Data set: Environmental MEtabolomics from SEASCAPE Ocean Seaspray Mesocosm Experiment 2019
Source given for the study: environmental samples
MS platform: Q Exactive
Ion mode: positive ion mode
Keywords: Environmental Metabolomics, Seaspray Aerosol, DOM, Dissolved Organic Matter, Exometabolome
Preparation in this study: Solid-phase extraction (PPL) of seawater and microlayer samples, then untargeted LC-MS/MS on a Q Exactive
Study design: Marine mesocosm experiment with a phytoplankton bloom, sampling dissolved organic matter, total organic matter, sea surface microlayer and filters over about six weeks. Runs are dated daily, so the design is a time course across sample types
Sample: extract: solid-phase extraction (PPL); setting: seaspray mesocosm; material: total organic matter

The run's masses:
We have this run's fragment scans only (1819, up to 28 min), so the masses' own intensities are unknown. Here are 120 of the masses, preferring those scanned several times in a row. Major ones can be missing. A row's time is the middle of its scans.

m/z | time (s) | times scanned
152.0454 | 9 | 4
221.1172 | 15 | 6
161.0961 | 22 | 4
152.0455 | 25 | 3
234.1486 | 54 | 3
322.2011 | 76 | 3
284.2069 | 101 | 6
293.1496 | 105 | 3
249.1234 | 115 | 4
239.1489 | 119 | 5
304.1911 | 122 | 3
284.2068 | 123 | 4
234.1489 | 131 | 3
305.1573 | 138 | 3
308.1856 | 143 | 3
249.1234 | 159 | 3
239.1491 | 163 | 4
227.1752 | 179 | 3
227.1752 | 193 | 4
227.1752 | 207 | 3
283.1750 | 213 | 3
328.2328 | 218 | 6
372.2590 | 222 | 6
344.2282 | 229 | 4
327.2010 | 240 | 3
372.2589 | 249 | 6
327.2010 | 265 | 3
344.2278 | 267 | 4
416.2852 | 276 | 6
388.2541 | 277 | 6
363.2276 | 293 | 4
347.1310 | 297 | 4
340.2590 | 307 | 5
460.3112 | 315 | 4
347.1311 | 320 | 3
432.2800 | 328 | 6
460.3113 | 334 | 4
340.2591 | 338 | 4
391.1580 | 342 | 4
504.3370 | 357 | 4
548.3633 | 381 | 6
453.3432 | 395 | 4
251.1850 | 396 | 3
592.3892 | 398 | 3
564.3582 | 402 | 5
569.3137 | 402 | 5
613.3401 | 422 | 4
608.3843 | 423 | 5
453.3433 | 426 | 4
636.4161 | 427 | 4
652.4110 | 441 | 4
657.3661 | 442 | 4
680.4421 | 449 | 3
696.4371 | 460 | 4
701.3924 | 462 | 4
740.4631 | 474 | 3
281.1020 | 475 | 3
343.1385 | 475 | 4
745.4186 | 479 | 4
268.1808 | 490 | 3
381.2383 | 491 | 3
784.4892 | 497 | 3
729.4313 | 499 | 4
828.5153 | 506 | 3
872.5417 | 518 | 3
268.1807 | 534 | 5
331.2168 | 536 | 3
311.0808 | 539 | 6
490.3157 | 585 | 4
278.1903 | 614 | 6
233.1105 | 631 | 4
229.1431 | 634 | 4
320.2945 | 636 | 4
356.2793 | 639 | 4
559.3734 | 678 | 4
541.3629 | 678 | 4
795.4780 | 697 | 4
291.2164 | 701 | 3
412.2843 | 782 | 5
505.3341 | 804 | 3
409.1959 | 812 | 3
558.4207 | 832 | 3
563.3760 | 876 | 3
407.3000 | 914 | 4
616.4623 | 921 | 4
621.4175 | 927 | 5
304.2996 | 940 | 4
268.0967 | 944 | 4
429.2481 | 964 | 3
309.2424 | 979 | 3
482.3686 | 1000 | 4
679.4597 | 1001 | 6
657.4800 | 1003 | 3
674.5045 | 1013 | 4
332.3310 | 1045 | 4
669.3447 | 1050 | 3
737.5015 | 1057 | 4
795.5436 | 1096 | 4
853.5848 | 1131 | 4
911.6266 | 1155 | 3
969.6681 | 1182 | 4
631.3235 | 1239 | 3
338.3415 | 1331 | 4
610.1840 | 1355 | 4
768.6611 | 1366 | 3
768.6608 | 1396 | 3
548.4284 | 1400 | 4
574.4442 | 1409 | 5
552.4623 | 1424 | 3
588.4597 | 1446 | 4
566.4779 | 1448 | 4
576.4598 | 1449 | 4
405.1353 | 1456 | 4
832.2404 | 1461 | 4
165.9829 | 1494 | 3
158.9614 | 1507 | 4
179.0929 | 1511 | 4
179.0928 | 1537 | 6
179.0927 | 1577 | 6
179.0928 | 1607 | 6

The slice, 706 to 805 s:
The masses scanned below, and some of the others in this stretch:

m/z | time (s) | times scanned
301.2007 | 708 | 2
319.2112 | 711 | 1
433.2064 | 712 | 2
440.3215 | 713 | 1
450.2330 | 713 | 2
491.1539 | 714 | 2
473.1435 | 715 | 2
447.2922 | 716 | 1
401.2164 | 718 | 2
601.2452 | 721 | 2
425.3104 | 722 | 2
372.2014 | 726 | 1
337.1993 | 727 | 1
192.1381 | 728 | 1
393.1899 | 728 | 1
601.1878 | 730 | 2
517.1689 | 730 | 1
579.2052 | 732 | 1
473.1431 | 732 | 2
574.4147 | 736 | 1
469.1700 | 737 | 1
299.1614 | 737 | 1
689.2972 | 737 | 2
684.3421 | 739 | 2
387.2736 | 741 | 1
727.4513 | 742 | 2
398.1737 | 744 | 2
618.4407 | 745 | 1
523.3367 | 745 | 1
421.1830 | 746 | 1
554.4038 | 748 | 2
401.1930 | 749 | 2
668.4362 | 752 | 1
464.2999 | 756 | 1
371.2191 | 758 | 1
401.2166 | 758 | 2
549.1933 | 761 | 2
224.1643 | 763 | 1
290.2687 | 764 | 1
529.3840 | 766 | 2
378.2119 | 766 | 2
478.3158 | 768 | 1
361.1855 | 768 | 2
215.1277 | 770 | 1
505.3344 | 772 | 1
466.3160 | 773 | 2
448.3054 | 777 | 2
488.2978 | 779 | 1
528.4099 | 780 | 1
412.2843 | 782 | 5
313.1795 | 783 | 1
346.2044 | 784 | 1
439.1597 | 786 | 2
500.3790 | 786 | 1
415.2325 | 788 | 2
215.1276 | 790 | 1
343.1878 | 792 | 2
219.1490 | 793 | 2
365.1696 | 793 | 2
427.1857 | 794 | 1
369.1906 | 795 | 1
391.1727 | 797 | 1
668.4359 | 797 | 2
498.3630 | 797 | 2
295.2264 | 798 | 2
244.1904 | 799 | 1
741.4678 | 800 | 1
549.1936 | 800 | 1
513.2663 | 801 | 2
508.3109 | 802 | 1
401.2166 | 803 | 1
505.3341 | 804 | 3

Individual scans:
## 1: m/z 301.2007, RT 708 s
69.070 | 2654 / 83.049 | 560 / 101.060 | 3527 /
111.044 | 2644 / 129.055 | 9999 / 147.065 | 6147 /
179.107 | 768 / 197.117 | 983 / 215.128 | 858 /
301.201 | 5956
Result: The ion is C16H29O5+. Estimated probability 0.98.
Peaks: 69.070 = C5H9+; 83.049 = C5H7O+; 101.060 = C5H9O2+; 111.044 = C6H7O2+; 129.055 = C6H9O3+; 147.065 = C6H11O4+; 197.117 = C11H17O3+; 215.128 = C11H19O4+; 301.201 = precursor

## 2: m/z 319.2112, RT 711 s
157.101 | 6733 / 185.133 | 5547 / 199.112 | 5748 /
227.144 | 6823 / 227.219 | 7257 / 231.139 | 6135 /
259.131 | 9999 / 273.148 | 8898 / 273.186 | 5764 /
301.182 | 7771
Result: The ion is C16H31O6+. Another ion of the same compound would help confirm this.

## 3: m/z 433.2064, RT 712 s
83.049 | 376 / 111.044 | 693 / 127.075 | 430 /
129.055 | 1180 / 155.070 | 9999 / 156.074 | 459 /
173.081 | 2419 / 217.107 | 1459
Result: The ion is C20H33O10+. Estimated probability 0.94.
Peaks: 111.044 = C6H7O2+; 127.075 = C7H11O2+; 129.055 = C6H9O3+; 155.070 = C8H11O3+; 173.081 = C8H13O4+; 217.107 = C10H17O5+

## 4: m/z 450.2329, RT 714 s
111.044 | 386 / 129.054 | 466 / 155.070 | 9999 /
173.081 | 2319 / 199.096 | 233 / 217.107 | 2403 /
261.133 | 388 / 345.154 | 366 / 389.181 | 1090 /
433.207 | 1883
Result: Tentatively 1,4,7,14,17,20-hexaoxacyclohexacosane-8,13,21,26-tetrone, O=C1CCCCC(=O)OCCOCCOC(=O)CCCCC(=O)OCCOCCO1 (C20H32O10, [M+NH4]+). Estimated probability 0.58. Likely class: Carboxylic acids and derivatives.
Peaks: 129.054 = C6H9O3+; 155.070 = C8H11O3+; 173.081 = C8H13O4+; 217.107 = C10H17O5+; 389.181 = C18H29O9+; 433.207 = C20H33O10+
Ranked candidates for C20H32O10 [M+NH4]+: 1,4,7,14,17,20-hexaoxacyclohexacosane-8,13,21,26-tetrone, O=C1CCCCC(=O)OCCOCCOC(=O)CCCCC(=O)OCCOCCO1, p=0.58; other, p=0.42

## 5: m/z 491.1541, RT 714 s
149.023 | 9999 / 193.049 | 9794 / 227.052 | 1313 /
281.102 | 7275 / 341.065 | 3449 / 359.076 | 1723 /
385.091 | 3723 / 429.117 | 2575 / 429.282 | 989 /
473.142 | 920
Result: The ion is C24H27O11+. Estimated probability 0.99.
Peaks: 149.023 = C8H5O3+; 193.049 = C10H9O4+; 281.102 = C14H17O6+; 341.065 = C18H13O7+; 359.076 = C18H15O8+; 385.091 = C20H17O8+; 429.117 = C22H21O9+; 473.142 = C24H25O10+

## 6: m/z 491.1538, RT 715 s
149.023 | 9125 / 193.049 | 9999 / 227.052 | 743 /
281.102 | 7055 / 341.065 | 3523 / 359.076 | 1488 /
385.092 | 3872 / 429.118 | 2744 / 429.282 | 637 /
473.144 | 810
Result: [M+H]+ of C24H26O11; a weak lead is O=C(OCCO)c1ccc(C(=O)OCCOC(=O)c2ccc(C(=O)OCCOCCO)cc2)cc1 or something close to it. Estimated probability 0.52.
Peaks: 149.023 = C8H5O3+; 193.049 = C10H9O4+; 281.102 = C14H17O6+; 341.065 = C18H13O7+; 359.076 = C18H15O8+; 385.092 = C20H17O8+; 429.118 = C22H21O9+; 473.144 = C24H25O10+
Ranked candidates for C24H26O11 [M+H]+: O=C(OCCO)c1ccc(C(=O)OCCOC(=O)c2ccc(C(=O)OCCOCCO)cc2)cc1, p=0.24; other, p=0.76

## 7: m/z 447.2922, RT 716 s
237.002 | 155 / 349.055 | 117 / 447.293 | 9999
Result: The ion is C21H44NaO8+. Another ion of the same compound would help confirm this.

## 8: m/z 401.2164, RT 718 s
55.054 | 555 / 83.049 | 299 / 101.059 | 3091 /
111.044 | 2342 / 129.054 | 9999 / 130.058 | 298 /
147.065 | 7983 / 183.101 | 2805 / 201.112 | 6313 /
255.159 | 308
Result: The ion is C20H33O8+. Estimated probability 1.00. Likely class: Carboxylic acids and derivatives.
Peaks: 55.054 = C4H7+; 101.059 = C5H9O2+; 111.044 = C6H7O2+; 129.054 = C6H9O3+; 147.065 = C6H11O4+; 183.101 = C10H15O3+; 201.112 = C10H17O4+

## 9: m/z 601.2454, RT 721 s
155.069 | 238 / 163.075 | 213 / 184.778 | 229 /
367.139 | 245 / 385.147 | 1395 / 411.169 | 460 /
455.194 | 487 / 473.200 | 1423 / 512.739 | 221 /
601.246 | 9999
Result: C26H42NaO14+; most likely C26H42O14 as [M+Na]+. No structure assigned. A better scan would help confirm this. Estimated probability 0.92.
Peaks: 163.075 = C10H11O2+; 367.139 = C18H23O8+; 385.147 = C16H26NaO9+; 601.246 = precursor
Ranked candidates for C26H42O14 [M+Na]+: O=C(O)CCCCC(=O)OCCOCCOC(=O)CCCCC(=O)OCCOCCOC(=O)CCCCC(=O)O (in silico), p=0.14; other, p=0.86

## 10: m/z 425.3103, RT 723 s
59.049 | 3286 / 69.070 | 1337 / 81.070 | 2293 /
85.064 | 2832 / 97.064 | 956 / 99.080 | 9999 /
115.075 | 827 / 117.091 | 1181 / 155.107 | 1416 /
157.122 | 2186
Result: [M+H]+ of C21H44O8; a weak lead is PPG (7), CC(O)COC(C)COC(C)COC(C)COC(C)COC(C)COC(C)CO or something close to it. Estimated probability 0.57.
Peaks: 59.049 = C3H7O+; 69.070 = C5H9+; 81.070 = C6H9+; 85.064 = C5H9O+; 97.064 = C6H9O+; 99.080 = C6H11O+; 115.075 = C6H11O2+; 117.091 = C6H13O2+; 155.107 = C9H15O2+; 157.122 = C9H17O2+
Ranked candidates for C21H44O8 [M+H]+: PPG (7), CC(O)COC(C)COC(C)COC(C)COC(C)COC(C)COC(C)CO, p=0.10; other, p=0.90

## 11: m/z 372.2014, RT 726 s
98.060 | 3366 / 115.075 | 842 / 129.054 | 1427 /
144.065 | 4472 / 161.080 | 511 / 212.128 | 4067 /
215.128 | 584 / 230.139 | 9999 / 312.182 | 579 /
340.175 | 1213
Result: C18H30NO7+; most likely C18H29NO7 as [M+H]+. No structure assigned. Estimated probability 0.75. Likely class: Carboxylic acids and derivatives.
Peaks: 98.060 = C5H8NO+; 115.075 = C6H11O2+; 129.054 = C6H9O3+; 144.065 = C6H10NO3+; 161.080 = C7H13O4+; 212.128 = C11H18NO3+; 215.128 = C11H19O4+; 230.139 = C11H20NO4+; 340.175 = C17H26NO6+

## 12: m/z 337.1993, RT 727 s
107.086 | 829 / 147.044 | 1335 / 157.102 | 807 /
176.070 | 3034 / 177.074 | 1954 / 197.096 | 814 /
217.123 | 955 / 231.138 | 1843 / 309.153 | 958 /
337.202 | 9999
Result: Unknown.

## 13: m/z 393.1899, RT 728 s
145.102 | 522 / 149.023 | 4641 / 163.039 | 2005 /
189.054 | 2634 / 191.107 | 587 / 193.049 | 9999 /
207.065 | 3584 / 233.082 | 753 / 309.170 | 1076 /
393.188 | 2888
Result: Tentative composition C21H29O7+. Estimated probability 0.65.
Peaks: 149.023 = C8H5O3+; 163.039 = C9H7O3+; 189.054 = C11H9O3+; 191.107 = C12H15O2+; 193.049 = C10H9O4+; 207.065 = C11H11O4+; 309.170 = C17H25O5+; 393.188 = precursor

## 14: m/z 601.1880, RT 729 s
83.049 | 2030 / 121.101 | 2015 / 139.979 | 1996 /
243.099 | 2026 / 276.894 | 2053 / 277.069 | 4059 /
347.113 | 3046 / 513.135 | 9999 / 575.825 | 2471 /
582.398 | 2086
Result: C28H34NaO13+; most likely C28H34O13 as [M+Na]+. No structure assigned. A better scan would help confirm this. Estimated probability 0.90.
Peaks: 83.049 = C5H7O+; 121.101 = C9H13+; 243.099 = C13H16NaO3+; 277.069 = C12H14NaO6+; 347.113 = C18H19O7+; 513.135 = C24H26NaO11+
Ranked candidates for C28H34O13 [M+Na]+: O=C(OCCOCCO)c1ccccc1C(=O)OCCOCCOC(=O)c1ccccc1C(=O)OCCOCCO, p=0.20; O=C(OCCOCCO)c1ccc(C(=O)OCCOCCOC(=O)c2ccc(C(=O)OCCOCCO)cc2)cc1 (in silico), p=0.12; O=C(OCCOCCO)c1cccc(C(=O)OCCOCCOC(=O)c2cccc(C(=O)OCCOCCO)c2)c1 (in silico), p=0.03; other, p=0.65

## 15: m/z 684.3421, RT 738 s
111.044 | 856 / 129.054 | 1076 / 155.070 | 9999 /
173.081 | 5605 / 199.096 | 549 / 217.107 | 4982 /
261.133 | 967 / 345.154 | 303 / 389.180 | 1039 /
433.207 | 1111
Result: C30H54NO16+; most likely C30H50O16 as [M+NH4]+. No structure assigned. Estimated probability 0.94.
Peaks: 111.044 = C6H7O2+; 129.054 = C6H9O3+; 155.070 = C8H11O3+; 173.081 = C8H13O4+; 199.096 = C10H15O4+; 217.107 = C10H17O5+; 261.133 = C12H21O6+; 389.180 = C18H29O9+; 433.207 = C20H33O10+

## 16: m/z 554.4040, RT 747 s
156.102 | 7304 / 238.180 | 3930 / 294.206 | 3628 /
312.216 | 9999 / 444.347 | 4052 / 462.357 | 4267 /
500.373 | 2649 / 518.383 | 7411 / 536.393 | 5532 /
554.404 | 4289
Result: The ion is C31H56NO7+. Estimated probability 0.91.
Peaks: 156.102 = C8H14NO2+; 238.180 = C14H24NO2+; 294.206 = C17H28NO3+; 312.216 = C17H30NO4+; 444.347 = C28H46NO3+; 462.357 = C28H48NO4+; 500.373 = C31H50NO4+; 518.383 = C31H52NO5+; 536.393 = C31H54NO6+; 554.404 = precursor

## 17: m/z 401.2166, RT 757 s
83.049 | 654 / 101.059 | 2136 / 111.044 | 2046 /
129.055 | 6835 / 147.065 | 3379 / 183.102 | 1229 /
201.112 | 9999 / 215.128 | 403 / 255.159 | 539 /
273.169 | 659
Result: The ion is C20H33O8+. Estimated probability 1.00.
Peaks: 83.049 = C5H7O+; 101.059 = C5H9O2+; 111.044 = C6H7O2+; 129.055 = C6H9O3+; 147.065 = C6H11O4+; 183.102 = C10H15O3+; 201.112 = C10H17O4+; 215.128 = C11H19O4+; 255.159 = C14H23O4+; 273.169 = C14H25O5+

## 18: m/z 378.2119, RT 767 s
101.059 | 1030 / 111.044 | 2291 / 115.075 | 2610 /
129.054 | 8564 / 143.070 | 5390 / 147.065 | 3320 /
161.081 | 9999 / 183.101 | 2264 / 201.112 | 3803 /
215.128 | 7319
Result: C17H32NO8+; most likely C17H28O8 as [M+NH4]+. No structure assigned. Estimated probability 1.00.
Peaks: 101.059 = C5H9O2+; 111.044 = C6H7O2+; 115.075 = C6H11O2+; 129.054 = C6H9O3+; 143.070 = C7H11O3+; 147.065 = C6H11O4+; 161.081 = C7H13O4+; 183.101 = C10H15O3+; 201.112 = C10H17O4+; 215.128 = C11H19O4+
Ranked candidates for C17H28O8 [M+NH4]+: COC(=O)CCCCC(=O)OCCCCOC(=O)CCCCC(=O)O (in silico), p=0.07; O=C(O)CCCCCC(=O)OCCCCOC(=O)CCCCC(=O)O (in silico), p=0.04; other, p=0.89

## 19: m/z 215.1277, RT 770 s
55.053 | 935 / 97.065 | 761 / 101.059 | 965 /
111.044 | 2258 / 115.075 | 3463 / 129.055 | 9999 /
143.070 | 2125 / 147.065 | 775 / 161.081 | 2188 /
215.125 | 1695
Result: The ion is C11H19O4+. Estimated probability 0.99.
Peaks: 55.053 = C4H7+; 97.065 = C6H9O+; 101.059 = C5H9O2+; 111.044 = C6H7O2+; 115.075 = C6H11O2+; 129.055 = C6H9O3+; 143.070 = C7H11O3+; 147.065 = C6H11O4+; 161.081 = C7H13O4+; 215.125 = precursor

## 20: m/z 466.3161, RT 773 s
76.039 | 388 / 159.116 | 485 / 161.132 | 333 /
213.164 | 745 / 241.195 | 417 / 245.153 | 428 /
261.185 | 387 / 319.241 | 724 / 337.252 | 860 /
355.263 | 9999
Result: C26H43NO6, [M+H]+: CC(CCC(=O)O)C1CCC2C3C(O)CC4CC(NCC(=O)O)CCC4(C)C3CC(O)C12C or an isomer (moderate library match).
Peaks: 76.039 = C2H6NO2+; 159.116 = C12H15+; 161.132 = C12H17+; 213.164 = C16H21+; 241.195 = C18H25+; 245.153 = C16H21O2+; 261.185 = C17H25O2+; 319.241 = C24H31+; 337.252 = C24H33O+; 355.263 = C24H35O2+

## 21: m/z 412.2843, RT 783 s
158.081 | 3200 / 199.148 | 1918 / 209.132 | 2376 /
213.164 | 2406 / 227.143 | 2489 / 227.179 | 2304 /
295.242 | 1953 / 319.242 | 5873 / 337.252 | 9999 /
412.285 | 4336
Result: The ion is C26H38NO3+. Estimated probability 0.99. Likely class: Steroids and steroid derivatives.
Peaks: 158.081 = C7H12NO3+; 199.148 = C15H19+; 209.132 = C16H17+; 213.164 = C16H21+; 227.143 = C16H19O+; 227.179 = C17H23+; 295.242 = C22H31+; 319.242 = C24H31+; 337.252 = C24H33O+; 412.285 = precursor

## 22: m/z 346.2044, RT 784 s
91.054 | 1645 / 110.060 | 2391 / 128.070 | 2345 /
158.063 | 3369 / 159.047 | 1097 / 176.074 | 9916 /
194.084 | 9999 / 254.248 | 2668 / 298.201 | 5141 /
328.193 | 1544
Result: Tentative composition C17H32NO4S+. Estimated probability 0.87.
Peaks: 91.054 = C7H7+; 110.060 = C6H8NO+; 128.070 = C6H10NO2+; 158.063 = C7H12NOS+; 159.047 = C7H11O2S+; 176.074 = C7H14NO2S+; 194.084 = C7H16NO3S+; 254.248 = C16H32NO+; 298.201 = C16H28NO4+; 328.193 = C17H30NO3S+

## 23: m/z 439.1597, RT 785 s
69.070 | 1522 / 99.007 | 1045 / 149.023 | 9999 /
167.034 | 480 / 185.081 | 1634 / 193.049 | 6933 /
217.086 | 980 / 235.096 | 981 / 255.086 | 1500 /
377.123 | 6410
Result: The ion is C21H27O10+. Estimated probability 0.97.
Peaks: 69.070 = C5H9+; 99.007 = C4H3O3+; 149.023 = C8H5O3+; 167.034 = C8H7O4+; 185.081 = C9H13O4+; 193.049 = C10H9O4+; 217.086 = C13H13O3+; 235.096 = C13H15O4+; 255.086 = C12H15O6+; 377.123 = C19H21O8+

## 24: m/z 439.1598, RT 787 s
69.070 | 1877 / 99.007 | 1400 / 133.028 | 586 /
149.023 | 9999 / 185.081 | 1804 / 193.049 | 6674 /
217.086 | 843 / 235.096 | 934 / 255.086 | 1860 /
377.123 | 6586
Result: C21H27O10+; most likely C21H26O10 as [M+H]+. No structure assigned. Estimated probability 0.95.
Peaks: 69.070 = C5H9+; 99.007 = C4H3O3+; 133.028 = C8H5O2+; 149.023 = C8H5O3+; 185.081 = C9H13O4+; 193.049 = C10H9O4+; 217.086 = C13H13O3+; 235.096 = C13H15O4+; 255.086 = C12H15O6+; 377.123 = C19H21O8+

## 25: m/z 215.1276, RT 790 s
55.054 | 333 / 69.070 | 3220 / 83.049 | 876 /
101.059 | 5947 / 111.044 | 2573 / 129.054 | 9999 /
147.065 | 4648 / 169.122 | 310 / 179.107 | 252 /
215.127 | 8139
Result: C11H19O4+; most likely C11H18O4 as [M+H]+. No structure assigned. Estimated probability 0.88.
Peaks: 69.070 = C5H9+; 83.049 = C5H7O+; 101.059 = C5H9O2+; 111.044 = C6H7O2+; 129.054 = C6H9O3+; 147.065 = C6H11O4+; 215.127 = precursor
Ranked candidates for C11H18O4 [M+H]+: 3,3-dimethyl-1,5-dioxacycloundecane-6,11-dione, CC1(C)COC(=O)CCCCC(=O)OC1, p=0.09; 1,7-dioxacyclotridecane-8,13-dione, O=C1CCCCC(=O)OCCCCCO1, p=0.09; other, p=0.82

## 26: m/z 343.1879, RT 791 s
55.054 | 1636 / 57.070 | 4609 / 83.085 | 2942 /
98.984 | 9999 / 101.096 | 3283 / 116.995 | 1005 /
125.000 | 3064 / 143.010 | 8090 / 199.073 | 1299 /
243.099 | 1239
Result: C14H32O7P+; most likely C14H31O7P as [M+H]+. No structure assigned. Estimated probability 0.97. Likely class: Organic phosphoric acids and derivatives.
Peaks: 55.054 = C4H7+; 57.070 = C4H9+; 83.085 = C6H11+; 98.984 = H4O4P+; 101.096 = C6H13O+; 125.000 = C2H6O4P+; 143.010 = C2H8O5P+; 199.073 = C6H16O5P+; 243.099 = C8H20O6P+

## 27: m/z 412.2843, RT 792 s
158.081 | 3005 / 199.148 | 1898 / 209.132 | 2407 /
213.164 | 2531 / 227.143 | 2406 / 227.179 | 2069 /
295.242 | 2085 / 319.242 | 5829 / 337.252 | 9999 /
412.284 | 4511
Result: The ion is C26H38NO3+. Estimated probability 0.99.
Peaks: 158.081 = C7H12NO3+; 199.148 = C15H19+; 209.132 = C16H17+; 213.164 = C16H21+; 227.143 = C16H19O+; 227.179 = C17H23+; 295.242 = C22H31+; 319.242 = C24H31+; 337.252 = C24H33O+; 412.284 = precursor

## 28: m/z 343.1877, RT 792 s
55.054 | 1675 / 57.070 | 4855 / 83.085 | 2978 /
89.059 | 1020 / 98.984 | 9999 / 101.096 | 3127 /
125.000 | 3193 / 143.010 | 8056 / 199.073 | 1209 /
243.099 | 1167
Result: C14H32O7P+; most likely C14H31O7P as [M+H]+. No structure assigned. Estimated probability 0.97.
Peaks: 55.054 = C4H7+; 57.070 = C4H9+; 83.085 = C6H11+; 89.059 = C4H9O2+; 98.984 = H4O4P+; 101.096 = C6H13O+; 125.000 = C2H6O4P+; 143.010 = C2H8O5P+; 199.073 = C6H16O5P+; 243.099 = C8H20O6P+

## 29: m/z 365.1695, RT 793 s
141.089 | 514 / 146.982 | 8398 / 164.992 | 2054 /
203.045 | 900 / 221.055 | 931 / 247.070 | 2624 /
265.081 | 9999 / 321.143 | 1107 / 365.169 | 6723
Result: Comes out with scan 26, and together they fit one molecule, C14H31O7P, as [M+H]+ there and [M+Na]+ here. [M+Na]+ of C14H31O7P, probably bis(2-butoxyethyl) 2-hydroxyethyl phosphate, CCCCOCCOP(=O)(OCCO)OCCOCCCC. Estimated probability 0.74. Likely class: Organic phosphoric acids and derivatives.
Peaks: 141.089 = C6H14NaO2+; 146.982 = C2H5NaO4P+; 164.992 = C2H7NaO5P+; 203.045 = C6H13NaO4P+; 221.055 = C6H15NaO5P+; 247.070 = C8H17NaO5P+; 265.081 = C8H19NaO6P+; 321.143 = C12H27NaO6P+; 365.169 = precursor
Ranked candidates for C14H31O7P [M+Na]+: bis(2-butoxyethyl) 2-hydroxyethyl phosphate, CCCCOCCOP(=O)(OCCO)OCCOCCCC, p=0.74; other, p=0.26

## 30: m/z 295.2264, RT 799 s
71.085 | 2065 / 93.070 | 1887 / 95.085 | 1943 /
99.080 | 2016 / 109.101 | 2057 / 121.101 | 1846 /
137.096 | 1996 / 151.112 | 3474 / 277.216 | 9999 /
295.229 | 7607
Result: Tentative: FA 18:3;O (C18H30O3, [M+H]+). The places of the oxygens and of any double bond are not determined.
Peaks: 71.085 = C5H11+; 93.070 = C7H9+; 95.085 = C7H11+; 99.080 = C6H11O+; 109.101 = C8H13+; 121.101 = C9H13+; 137.096 = C9H13O+; 151.112 = C10H15O+; 277.216 = C18H29O2+; 295.229 = precursor

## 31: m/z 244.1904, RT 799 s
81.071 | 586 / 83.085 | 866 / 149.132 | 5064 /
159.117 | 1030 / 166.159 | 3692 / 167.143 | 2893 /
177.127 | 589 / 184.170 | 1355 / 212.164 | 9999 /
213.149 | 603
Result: C13H26NO3+; most likely C13H25NO3 as [M+H]+. No structure assigned. Estimated probability 0.99.
Peaks: 81.071 = C6H9+; 83.085 = C6H11+; 149.132 = C11H17+; 159.117 = C12H15+; 166.159 = C11H20N+; 167.143 = C11H19O+; 177.127 = C12H17O+; 184.170 = C11H22NO+; 212.164 = C12H22NO2+; 213.149 = C12H21O3+

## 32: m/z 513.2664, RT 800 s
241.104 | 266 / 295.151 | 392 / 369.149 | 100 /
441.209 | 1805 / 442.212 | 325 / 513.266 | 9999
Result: C24H42NaO10+; most likely C24H42O10 as [M+Na]+. No structure assigned. Estimated probability 0.98.
Peaks: 241.104 = C10H18NaO5+; 295.151 = C14H24NaO5+; 441.209 = C20H34NaO9+; 513.266 = precursor
Ranked candidates for C24H42O10 [M+Na]+: O=C(CCCCC(=O)OCCCCOC(=O)CCCCC(=O)OCCCCO)OCCCCO, p=0.14; other, p=0.86

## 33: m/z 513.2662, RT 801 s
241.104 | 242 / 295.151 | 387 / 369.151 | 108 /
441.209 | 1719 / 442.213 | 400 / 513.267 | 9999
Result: C24H42NaO10+; most likely C24H42O10 as [M+Na]+. No structure assigned. Estimated probability 0.98.
Peaks: 241.104 = C10H18NaO5+; 295.151 = C14H24NaO5+; 369.151 = C16H26NaO8+; 441.209 = C20H34NaO9+; 513.267 = precursor
Ranked candidates for C24H42O10 [M+Na]+: O=C(CCCCC(=O)OCCCCOC(=O)CCCCC(=O)OCCCCO)OCCCCO, p=0.14; other, p=0.86

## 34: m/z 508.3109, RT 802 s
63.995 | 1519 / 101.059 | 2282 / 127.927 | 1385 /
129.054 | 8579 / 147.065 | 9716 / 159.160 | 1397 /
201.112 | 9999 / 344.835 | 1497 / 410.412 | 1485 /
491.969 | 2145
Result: Comes out with scan 32, and the two masses fit one molecule, C24H42O10, as [M+Na]+ there and [M+NH4]+ here. The ion is then C24H46NO10+.
Peaks: 101.059 = C5H9O2+; 129.054 = C6H9O3+; 147.065 = C6H11O4+; 201.112 = C10H17O4+

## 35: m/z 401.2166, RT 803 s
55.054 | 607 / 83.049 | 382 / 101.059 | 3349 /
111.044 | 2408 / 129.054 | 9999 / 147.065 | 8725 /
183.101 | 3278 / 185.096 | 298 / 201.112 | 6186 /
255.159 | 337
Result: The ion is C20H33O8+. Estimated probability 1.00. Likely class: Carboxylic acids and derivatives.
Peaks: 55.054 = C4H7+; 101.059 = C5H9O2+; 111.044 = C6H7O2+; 129.054 = C6H9O3+; 147.065 = C6H11O4+; 183.101 = C10H15O3+; 201.112 = C10H17O4+

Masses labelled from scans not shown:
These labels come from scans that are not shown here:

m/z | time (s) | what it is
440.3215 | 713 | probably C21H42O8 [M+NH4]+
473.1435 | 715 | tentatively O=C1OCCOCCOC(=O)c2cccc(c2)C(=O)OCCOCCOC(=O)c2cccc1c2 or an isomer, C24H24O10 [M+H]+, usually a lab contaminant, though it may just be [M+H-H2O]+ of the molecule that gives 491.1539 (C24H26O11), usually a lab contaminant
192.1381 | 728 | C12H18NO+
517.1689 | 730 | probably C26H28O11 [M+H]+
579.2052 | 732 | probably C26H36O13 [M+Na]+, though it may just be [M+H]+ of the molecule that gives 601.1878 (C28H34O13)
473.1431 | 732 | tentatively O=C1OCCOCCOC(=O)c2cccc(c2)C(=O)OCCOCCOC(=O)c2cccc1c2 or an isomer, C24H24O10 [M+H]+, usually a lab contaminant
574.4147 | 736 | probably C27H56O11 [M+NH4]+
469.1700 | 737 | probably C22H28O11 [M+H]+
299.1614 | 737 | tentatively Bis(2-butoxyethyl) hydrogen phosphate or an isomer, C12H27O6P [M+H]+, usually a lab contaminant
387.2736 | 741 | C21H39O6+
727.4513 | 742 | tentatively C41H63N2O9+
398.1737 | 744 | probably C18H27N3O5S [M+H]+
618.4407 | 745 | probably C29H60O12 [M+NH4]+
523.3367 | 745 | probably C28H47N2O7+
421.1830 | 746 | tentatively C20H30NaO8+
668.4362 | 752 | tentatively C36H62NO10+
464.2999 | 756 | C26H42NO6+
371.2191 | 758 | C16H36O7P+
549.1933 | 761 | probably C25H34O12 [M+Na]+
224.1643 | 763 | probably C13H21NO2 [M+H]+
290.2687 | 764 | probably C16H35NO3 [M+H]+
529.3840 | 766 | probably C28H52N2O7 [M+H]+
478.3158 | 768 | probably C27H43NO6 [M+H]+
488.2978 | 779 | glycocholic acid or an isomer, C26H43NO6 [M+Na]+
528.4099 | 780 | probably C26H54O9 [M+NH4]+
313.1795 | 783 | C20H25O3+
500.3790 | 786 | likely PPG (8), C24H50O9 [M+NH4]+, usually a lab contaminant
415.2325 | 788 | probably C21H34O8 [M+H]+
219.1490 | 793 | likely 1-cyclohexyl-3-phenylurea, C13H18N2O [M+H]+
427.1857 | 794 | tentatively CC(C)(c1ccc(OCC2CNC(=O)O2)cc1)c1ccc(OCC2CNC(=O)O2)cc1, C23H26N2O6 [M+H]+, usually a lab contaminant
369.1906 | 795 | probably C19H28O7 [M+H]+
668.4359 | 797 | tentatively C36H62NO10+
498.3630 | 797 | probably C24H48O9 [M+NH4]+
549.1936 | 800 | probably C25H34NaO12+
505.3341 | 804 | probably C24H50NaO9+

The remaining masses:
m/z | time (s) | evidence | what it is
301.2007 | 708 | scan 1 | C16H29O5+
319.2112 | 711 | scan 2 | probably C16H31O6+
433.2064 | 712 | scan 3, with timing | probably [M+H]+ of the molecule that gives 450.2330 (C20H32O10), usually a lab contaminant
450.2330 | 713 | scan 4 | tentatively 1,4,7,14,17,20-hexaoxacyclohexacosane-8,13,21,26-tetrone, C20H32O10 [M+NH4]+, usually a lab contaminant
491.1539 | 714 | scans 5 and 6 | tentatively O=C(OCCO)c1ccc(C(=O)OCCOC(=O)c2ccc(C(=O)OCCOCCO)cc2)cc1 or an isomer, C24H26O11 [M+H]+, usually a lab contaminant
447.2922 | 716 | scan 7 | probably C21H44NaO8+
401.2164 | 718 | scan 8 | C20H33O8+
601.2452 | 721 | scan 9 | probably C26H42O14 [M+Na]+
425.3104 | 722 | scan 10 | tentatively PPG (7) or an isomer, C21H44O8 [M+H]+, usually a lab contaminant
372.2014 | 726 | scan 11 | probably C18H29NO7 [M+H]+
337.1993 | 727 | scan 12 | unknown
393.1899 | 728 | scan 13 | tentatively C21H29O7+
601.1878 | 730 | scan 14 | probably C28H34O13 [M+Na]+
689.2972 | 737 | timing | probably [M+Na]+ of the molecule that gives 684.3421 (C30H50O16)
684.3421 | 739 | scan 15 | probably C30H50O16 [M+NH4]+
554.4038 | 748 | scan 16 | C31H56NO7+
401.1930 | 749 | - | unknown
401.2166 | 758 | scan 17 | C20H33O8+
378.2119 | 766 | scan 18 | probably C17H28O8 [M+NH4]+
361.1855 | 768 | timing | probably [M+H]+ of the molecule that gives 378.2119 (C17H28O8)
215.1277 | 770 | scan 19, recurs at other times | C11H19O4+ (perhaps background, or a peak's tail)
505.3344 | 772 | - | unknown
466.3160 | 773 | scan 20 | tentatively CC(CCC(=O)O)C1CCC2C3C(O)CC4CC(NCC(=O)O)CCC4(C)C3CC(O)C12C or an isomer, C26H43NO6 [M+H]+
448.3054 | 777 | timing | probably [M+H-H2O]+ of the molecule that gives 466.3160 (C26H43NO6)
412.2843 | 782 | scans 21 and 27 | C26H38NO3+
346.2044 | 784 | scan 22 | tentatively C17H32NO4S+
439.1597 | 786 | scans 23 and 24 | probably C21H26O10 [M+H]+
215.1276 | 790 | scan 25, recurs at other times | probably C11H18O4 [M+H]+ (perhaps background, or a peak's tail)
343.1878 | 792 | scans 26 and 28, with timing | probably [M+H]+ of the molecule that gives 365.1696 (likely bis(2-butoxyethyl) 2-hydroxyethyl phosphate), usually a lab contaminant
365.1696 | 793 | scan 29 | likely bis(2-butoxyethyl) 2-hydroxyethyl phosphate, C14H31O7P [M+Na]+, usually a lab contaminant
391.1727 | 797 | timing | probably [M+Na]+ of the molecule that gives 369.1906 (C19H28O7)
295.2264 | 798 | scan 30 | tentatively FA 18:3;O or an isomer, C18H30O3 [M+H]+
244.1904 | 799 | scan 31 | probably C13H25NO3 [M+H]+
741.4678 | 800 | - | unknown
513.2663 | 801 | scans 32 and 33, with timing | probably [M+Na]+ of the molecule that gives 508.3109 (C24H42O10)
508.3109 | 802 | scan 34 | probably C24H42O10 [M+NH4]+
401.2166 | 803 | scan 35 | C20H33O8+

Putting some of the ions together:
- At 713 s, 2 masses probably come from one molecule, tentatively 1,4,7,14,17,20-hexaoxacyclohexacosane-8,13,21,26-tetrone (C20H32O10), usually a lab contaminant: 450.2330 [M+NH4]+ and 433.2064 [M+H]+.
- At 739 s, 2 masses probably come from one molecule, C30H50O16: 684.3421 [M+NH4]+ and 689.2972 [M+Na]+.
- At 766 s, 2 masses probably come from one molecule, C17H28O8: 378.2119 [M+NH4]+ and 361.1855 [M+H]+.
- At 773 s, 2 masses probably come from one molecule, tentatively CC(CCC(=O)O)C1CCC2C3C(O)CC4CC(NCC(=O)O)CCC4(C)C3CC(O)C12C or an isomer (C26H43NO6): 466.3160 [M+H]+ and 448.3054 [M+H-H2O]+.
- At 793 s, 2 masses probably come from one molecule, likely bis(2-butoxyethyl) 2-hydroxyethyl phosphate (C14H31O7P), usually a lab contaminant: 365.1696 [M+Na]+ and 343.1878 [M+H]+.
- At 795 s, 2 masses probably come from one molecule, C19H28O7: 369.1906 [M+H]+ and 391.1727 [M+Na]+.
- At 802 s, 2 masses probably come from one molecule, C24H42O10: 508.3109 [M+NH4]+ and 513.2663 [M+Na]+.